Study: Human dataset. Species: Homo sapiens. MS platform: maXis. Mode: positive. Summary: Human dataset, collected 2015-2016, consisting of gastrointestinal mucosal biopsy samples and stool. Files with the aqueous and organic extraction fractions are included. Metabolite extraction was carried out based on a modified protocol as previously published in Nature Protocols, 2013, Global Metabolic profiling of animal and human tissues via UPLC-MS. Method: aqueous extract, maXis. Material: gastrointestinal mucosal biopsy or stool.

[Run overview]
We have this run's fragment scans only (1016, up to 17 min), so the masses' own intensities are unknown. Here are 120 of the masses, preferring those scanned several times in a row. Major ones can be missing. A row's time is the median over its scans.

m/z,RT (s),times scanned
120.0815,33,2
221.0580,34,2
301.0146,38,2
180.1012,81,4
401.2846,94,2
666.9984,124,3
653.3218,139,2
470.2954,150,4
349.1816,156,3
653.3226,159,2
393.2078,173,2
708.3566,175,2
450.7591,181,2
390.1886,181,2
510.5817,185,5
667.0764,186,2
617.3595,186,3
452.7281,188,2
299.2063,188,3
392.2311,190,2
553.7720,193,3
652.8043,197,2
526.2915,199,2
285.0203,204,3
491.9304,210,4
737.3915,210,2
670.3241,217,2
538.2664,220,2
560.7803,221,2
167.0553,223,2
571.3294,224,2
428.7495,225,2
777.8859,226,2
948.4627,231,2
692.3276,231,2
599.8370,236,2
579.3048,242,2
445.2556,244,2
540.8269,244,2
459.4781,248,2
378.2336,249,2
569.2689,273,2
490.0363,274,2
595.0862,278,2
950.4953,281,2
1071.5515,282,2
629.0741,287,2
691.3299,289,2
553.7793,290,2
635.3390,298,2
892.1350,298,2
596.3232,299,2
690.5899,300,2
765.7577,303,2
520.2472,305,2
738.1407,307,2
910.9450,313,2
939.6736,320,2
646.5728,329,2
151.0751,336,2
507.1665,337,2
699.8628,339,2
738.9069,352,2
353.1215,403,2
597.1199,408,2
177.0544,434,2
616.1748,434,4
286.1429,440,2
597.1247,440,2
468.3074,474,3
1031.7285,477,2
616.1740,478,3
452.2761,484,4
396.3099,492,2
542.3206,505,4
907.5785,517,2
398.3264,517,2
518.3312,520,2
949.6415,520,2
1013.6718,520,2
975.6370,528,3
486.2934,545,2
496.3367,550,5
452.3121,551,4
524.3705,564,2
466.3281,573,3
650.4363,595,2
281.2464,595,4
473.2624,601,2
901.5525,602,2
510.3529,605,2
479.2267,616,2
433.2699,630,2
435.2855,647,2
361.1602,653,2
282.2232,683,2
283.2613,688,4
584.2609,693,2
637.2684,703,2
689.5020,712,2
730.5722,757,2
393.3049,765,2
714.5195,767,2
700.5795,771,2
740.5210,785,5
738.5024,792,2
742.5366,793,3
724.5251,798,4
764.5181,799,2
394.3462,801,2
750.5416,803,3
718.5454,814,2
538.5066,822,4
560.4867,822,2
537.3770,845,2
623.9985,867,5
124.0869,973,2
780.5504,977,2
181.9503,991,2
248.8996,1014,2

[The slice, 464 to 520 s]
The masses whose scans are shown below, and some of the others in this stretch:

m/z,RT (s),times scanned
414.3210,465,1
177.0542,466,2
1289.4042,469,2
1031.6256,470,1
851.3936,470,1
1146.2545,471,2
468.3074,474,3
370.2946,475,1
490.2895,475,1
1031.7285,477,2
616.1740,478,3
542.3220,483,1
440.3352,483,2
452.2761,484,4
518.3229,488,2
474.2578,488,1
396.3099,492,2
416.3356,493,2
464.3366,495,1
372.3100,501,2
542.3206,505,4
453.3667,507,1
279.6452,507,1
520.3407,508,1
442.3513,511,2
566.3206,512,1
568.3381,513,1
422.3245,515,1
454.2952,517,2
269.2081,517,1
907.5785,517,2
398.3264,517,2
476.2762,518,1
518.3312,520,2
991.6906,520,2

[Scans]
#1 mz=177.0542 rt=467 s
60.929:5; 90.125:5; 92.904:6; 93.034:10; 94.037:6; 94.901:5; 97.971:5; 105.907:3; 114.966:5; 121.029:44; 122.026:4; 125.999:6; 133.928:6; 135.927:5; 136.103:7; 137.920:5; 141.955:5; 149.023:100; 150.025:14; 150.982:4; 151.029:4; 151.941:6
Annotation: The ion is C10H9O3+. This scan alone may not settle the call. (p = 0.98).
Peaks:
93.034 C6H5O+ loss of C4H4O2
121.029 C7H5O2+ loss of C3H4O
149.023 C8H5O3+ loss of C2H4
Chance of each structure for C10H10O4 [M+H-H2O]+:
32% Monoethyl phthalate, CCOC(=O)c1ccccc1C(=O)O
68% not listed

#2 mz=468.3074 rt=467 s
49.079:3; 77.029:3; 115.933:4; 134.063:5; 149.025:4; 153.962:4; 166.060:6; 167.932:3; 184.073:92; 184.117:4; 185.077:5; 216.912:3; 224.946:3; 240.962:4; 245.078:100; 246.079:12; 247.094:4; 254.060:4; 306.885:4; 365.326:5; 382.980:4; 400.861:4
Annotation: Lipid: LPC 14:0 (C22H46NO7P, [M+H]+).
Peaks:
184.073 C5H15NO4P+
245.078 C7H18O7P+
247.094 C7H20O7P+

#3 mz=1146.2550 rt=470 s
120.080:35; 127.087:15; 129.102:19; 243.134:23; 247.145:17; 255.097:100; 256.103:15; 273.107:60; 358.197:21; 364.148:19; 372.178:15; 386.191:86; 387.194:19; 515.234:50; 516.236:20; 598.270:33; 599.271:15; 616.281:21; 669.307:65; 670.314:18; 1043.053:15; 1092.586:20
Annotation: Fragments with one fitting formula: 127.087 C6H11N2O+.

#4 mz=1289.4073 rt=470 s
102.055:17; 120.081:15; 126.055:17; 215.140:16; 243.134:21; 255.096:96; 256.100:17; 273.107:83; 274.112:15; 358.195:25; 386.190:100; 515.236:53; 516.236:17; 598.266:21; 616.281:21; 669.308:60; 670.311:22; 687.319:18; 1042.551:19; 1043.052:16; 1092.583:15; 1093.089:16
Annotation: Fragments with one fitting formula: 102.055 C4H8NO2+.

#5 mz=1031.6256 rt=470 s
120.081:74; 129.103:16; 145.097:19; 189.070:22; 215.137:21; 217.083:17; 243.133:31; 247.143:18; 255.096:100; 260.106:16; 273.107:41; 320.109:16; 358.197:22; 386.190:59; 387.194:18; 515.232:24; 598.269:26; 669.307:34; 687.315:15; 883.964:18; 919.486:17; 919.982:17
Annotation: No annotation.

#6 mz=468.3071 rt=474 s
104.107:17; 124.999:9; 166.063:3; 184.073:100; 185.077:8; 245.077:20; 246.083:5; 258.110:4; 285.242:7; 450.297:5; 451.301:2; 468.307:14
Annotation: [M+H]+ of LPC 14:0, C22H46NO7P (rule-based lipid annotation).
Peaks:
104.107 C5H14NO+
124.999 C2H6O4P+
184.073 C5H15NO4P+
245.077 C7H18O7P+
285.242 C17H33O3+ loss of C5H14NO4P
450.297 C22H45NO6P+ loss of H2O
468.307 precursor

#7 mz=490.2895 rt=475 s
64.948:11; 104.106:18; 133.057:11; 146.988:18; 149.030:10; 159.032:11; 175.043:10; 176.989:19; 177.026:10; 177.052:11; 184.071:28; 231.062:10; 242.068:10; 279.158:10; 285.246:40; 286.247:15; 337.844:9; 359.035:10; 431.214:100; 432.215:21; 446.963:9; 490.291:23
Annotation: Comes out with scan 2, and together they fit one molecule, C22H46NO7P, as [M+H]+ there and [M+Na]+ here. Lipid LPC 14:0 (C22H46NO7P, [M+Na]+); chains and positions are not fixed. (p = 0.93).
Peaks:
104.106 C5H14NO+
285.246 C20H31N+•
431.214 C19H37NaO7P+ loss of C3H9N
490.291 precursor

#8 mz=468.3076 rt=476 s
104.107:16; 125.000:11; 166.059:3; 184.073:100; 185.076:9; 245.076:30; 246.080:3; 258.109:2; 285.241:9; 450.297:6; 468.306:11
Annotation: LPC 14:0, C22H46NO7P, [M+H]+; lysophosphatidylcholine by its class-specific fragments.
Peaks:
104.107 C5H14NO+
125.000 C2H6O4P+
184.073 C5H15NO4P+
245.076 C7H18O7P+
285.241 C17H33O3+ loss of C5H14NO4P
450.297 C22H45NO6P+ loss of H2O
468.306 precursor

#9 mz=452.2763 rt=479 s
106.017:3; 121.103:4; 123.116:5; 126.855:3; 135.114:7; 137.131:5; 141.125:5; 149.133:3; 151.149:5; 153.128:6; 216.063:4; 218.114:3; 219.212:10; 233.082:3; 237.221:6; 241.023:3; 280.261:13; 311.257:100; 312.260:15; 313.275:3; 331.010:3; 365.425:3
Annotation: lysophosphatidylethanolamine; LPE 16:1; C21H42NO7P; [M+H]+.
Peaks:
123.116 C9H15+
137.131 C10H17+
216.063 C5H15NO6P+
219.212 C16H27+
237.221 C16H29O+
280.261 C18H34NO+ loss of C3H9O6P
311.257 C19H35O3+ loss of C2H8NO4P

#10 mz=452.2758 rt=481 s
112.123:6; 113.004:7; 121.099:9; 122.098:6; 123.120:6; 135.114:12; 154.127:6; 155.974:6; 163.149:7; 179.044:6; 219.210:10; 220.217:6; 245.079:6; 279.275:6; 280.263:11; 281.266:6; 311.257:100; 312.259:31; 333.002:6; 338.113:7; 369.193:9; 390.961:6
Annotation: Level 3: LPE 16:1 | C21H42NO7P | [M+H]+.
Peaks:
219.210 C16H27+
280.263 C18H34NO+ loss of C3H9O6P
311.257 C19H35O3+ loss of C2H8NO4P

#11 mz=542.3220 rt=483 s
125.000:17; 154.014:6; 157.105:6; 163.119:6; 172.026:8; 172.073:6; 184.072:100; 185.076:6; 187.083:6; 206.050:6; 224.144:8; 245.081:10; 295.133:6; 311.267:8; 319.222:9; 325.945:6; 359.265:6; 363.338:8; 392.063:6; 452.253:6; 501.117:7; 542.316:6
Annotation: Tentatively the lipid LPC 20:5 (C28H48NO7P, [M+H]+). (p = 0.56).
Peaks:
125.000 C2H6O4P+
154.014 C6H4NO4+
172.073 C4H15NO4P+
184.072 C5H15NO4P+
224.144 C16H18N+
245.081 C14H13O4+
295.133 C19H19O3+
452.253 C24H39NO5P+ loss of C4H10O2
542.316 precursor

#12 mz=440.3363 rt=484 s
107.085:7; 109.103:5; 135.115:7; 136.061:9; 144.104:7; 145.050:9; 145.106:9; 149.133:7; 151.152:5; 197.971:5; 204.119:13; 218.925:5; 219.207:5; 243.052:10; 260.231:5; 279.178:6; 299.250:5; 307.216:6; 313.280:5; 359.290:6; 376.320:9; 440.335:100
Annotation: Ion formula probably C25H46NO5+. This scan alone may not settle the call.

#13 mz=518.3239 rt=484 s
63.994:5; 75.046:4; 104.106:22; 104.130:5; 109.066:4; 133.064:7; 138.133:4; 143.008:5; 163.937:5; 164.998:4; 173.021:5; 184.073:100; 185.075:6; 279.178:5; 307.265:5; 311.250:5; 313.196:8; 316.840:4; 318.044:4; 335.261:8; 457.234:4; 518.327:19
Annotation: Fragments are those of a lysophosphatidylcholine. Mass fits LPC 18:3, C26H48NO7P, as [M+H]+.
Peaks:
104.106 C5H14NO+
133.064 C9H9O+
173.021 C3H10O6P+
184.073 C5H15NO4P+
518.327 precursor

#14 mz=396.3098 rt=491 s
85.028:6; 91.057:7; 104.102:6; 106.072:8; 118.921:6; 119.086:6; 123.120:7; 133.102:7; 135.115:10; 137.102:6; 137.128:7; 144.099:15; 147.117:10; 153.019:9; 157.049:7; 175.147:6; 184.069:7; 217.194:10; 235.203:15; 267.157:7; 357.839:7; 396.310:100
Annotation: Ion formula probably C23H42NO4+.

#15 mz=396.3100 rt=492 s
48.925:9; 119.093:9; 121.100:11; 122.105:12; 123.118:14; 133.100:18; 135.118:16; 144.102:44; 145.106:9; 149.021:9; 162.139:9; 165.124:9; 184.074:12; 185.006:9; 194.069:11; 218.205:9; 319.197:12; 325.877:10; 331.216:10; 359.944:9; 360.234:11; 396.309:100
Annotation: Ion formula probably C23H42NO4+.

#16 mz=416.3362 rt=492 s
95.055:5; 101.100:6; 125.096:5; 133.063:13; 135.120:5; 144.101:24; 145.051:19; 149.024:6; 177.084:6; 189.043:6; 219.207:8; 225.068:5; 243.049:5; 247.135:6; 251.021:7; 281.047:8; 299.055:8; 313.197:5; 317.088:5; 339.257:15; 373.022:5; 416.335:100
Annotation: Ion formula probably C23H46NO5+.

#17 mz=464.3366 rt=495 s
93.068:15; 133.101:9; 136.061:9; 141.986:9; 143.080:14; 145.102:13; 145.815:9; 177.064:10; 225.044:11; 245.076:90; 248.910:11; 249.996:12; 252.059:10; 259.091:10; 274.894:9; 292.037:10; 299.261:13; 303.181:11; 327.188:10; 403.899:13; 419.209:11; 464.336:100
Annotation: Ion formula probably C27H46NO5+.

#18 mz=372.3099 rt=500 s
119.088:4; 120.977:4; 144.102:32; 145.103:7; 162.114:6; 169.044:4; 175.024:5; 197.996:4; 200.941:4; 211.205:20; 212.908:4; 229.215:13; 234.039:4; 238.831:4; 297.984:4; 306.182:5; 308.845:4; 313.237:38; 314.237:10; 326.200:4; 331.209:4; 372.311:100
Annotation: The ion is C21H42NO4+. (p = 0.99). Class: Fatty Acyls.
Peaks:
144.102 C7H14NO2+
211.205 C14H27O+ loss of C7H15NO3
229.215 C14H29O2+ loss of C7H13NO2
313.237 C18H33O4+ loss of C3H9N
372.311 precursor

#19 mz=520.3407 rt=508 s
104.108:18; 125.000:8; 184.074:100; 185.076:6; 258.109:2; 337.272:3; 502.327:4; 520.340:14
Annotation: LPC 18:2, C26H50NO7P, [M+H]+; lysophosphatidylcholine by its class-specific fragments.
Peaks:
104.108 C5H14NO+
125.000 C2H6O4P+
520.340 precursor

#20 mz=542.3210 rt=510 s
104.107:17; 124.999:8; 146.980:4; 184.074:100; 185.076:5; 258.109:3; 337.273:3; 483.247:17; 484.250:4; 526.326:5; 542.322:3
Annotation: Appears at about the same time as scan 19, and together they fit one molecule, C26H50NO7P, as [M+H]+ there and [M+Na]+ here. So this ion is probably C26H50NNaO7P+.
Peaks:
104.107 C5H14NO+
146.980 C2H5NaO4P+
483.247 C23H41NaO7P+ loss of C3H9N
542.322 precursor

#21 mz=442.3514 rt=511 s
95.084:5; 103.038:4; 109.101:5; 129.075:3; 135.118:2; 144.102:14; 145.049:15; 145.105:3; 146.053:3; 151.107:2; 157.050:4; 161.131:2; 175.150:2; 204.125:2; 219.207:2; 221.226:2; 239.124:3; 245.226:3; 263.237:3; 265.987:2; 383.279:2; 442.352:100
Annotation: Ion formula probably C25H48NO5+. (p = 0.63).
Peaks:
103.038 C4H7O3+
109.101 C8H13+
144.102 C7H14NO2+
145.049 C6H9O4+
221.226 C16H29+
263.237 C18H31O+ loss of C7H17NO4
383.279 C22H39O5+ loss of C3H9N
442.352 precursor

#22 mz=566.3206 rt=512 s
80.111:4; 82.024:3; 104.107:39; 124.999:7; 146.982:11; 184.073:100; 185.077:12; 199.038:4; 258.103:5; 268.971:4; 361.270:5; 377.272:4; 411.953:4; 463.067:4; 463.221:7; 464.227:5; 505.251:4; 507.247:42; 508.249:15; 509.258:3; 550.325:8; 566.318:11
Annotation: The ion is C28H50NNaO7P+. (p = 1.00). Class: Glycerophospholipids.
Peaks:
104.107 C5H14NO+
146.982 C2H5NaO4P+
361.270 C21H38NaO3+
463.221 C23H37NaO6P+ loss of C5H13NO
507.247 C25H41NaO7P+ loss of C3H9N
566.318 precursor

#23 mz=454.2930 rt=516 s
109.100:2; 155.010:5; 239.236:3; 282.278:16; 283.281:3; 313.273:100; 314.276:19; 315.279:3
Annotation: lysophosphatidylethanolamine; LPE 16:0; C21H44NO7P; [M+H]+.
Peaks:
155.010 C3H8O5P+
282.278 C18H36NO+ loss of C3H9O6P
313.273 C19H37O3+ loss of C2H8NO4P

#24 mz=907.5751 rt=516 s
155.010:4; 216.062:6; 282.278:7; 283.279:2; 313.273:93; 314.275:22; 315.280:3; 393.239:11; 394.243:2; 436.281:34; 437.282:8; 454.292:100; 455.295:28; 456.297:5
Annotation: Elutes with scan 23, and together they fit one molecule, C21H44NO7P, as [M+H]+ there and [2M+H]+ here. The ion is then C42H89N2O14P2+.
Peaks:
155.010 C3H8O5P+
216.062 C5H15NO6P+
282.278 C18H36NO+
313.273 C19H37O3+

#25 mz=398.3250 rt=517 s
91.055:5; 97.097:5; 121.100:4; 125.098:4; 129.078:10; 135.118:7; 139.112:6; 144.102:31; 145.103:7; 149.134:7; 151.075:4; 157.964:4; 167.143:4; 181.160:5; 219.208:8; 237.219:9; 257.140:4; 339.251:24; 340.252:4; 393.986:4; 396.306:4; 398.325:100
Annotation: The ion is C23H44NO4+. (p = 0.99). Class: Fatty Acyls.
Peaks:
91.055 C7H7+
121.100 C9H13+
135.118 C10H15+
139.112 C9H15O+
144.102 C7H14NO2+
151.075 C9H11O2+
167.143 C11H19O+
237.219 C16H29O+ loss of C7H15NO3
339.251 C20H35O4+ loss of C3H9N
398.325 precursor

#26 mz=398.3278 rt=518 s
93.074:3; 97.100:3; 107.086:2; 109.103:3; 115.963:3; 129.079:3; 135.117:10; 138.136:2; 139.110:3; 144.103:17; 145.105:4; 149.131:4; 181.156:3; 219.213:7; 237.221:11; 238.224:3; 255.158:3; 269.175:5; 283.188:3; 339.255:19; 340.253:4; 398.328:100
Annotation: The ion is C23H44NO4+. (p = 1.00). Class: Fatty Acyls.
Peaks:
97.100 C7H13+
107.086 C8H11+
135.117 C10H15+
139.110 C9H15O+
144.103 C7H14NO2+
149.131 C11H17+
237.221 C16H29O+ loss of C7H15NO3
255.158 C14H23O4+ loss of C9H21N
269.175 C15H25O4+ loss of C8H19N
283.188 C16H27O4+ loss of C7H17N
398.328 precursor

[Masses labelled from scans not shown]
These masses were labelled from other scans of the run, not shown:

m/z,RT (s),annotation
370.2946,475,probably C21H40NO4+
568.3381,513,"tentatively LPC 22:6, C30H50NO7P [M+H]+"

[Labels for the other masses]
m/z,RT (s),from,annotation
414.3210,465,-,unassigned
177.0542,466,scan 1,probably C10H9O3+
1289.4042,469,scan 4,unassigned
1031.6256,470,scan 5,unassigned
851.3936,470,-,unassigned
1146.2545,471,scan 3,unassigned
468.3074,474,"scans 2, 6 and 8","LPC 14:0, C22H46NO7P [M+H]+"
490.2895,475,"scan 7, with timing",probably [M+Na]+ of the molecule that gives 468.3074 (LPC 14:0)
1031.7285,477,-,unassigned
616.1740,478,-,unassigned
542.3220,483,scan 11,"tentatively LPC 20:5, C28H48NO7P [M+H]+"
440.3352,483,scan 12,tentatively C25H46NO5+
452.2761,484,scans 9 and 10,"LPE 16:1, C21H42NO7P [M+H]+"
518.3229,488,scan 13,"LPC 18:3, C26H48NO7P [M+H]+"
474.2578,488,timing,probably [M+Na]+ of the molecule that gives 452.2761 (LPE 16:1)
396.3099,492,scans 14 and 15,tentatively C23H42NO4+
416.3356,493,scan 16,tentatively C23H46NO5+
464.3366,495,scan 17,tentatively C27H46NO5+
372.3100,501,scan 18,C21H42NO4+
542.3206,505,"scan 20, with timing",probably [M+Na]+ of the molecule that gives 520.3407 (LPC 18:2)
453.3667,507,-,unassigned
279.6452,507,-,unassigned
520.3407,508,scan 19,"LPC 18:2, C26H50NO7P [M+H]+"
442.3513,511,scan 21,tentatively C25H48NO5+
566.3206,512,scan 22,C28H50NNaO7P+
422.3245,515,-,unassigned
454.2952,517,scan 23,"LPE 16:0, C21H44NO7P [M+H]+"
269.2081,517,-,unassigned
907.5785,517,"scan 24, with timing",probably [2M+H]+ of the molecule that gives 454.2952 (LPE 16:0)
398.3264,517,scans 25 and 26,C23H44NO4+
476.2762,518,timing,probably [M+Na]+ of the molecule that gives 454.2952 (LPE 16:0)
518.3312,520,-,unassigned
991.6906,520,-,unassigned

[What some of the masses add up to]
- At 474 s, 2 masses probably come from one molecule, LPC 14:0 (C22H46NO7P): 468.3074 [M+H]+ and 490.2895 [M+Na]+.
- At 484 s, 2 masses probably come from one molecule, LPE 16:1 (C21H42NO7P): 452.2761 [M+H]+ and 474.2578 [M+Na]+.
- At 508 s, 2 masses probably come from one molecule, LPC 18:2 (C26H50NO7P): 520.3407 [M+H]+ and 542.3206 [M+Na]+.
- At 517 s, 3 masses probably come from one molecule, LPE 16:0 (C21H44NO7P): 454.2952 [M+H]+, 476.2762 [M+Na]+ and 907.5785 [2M+H]+.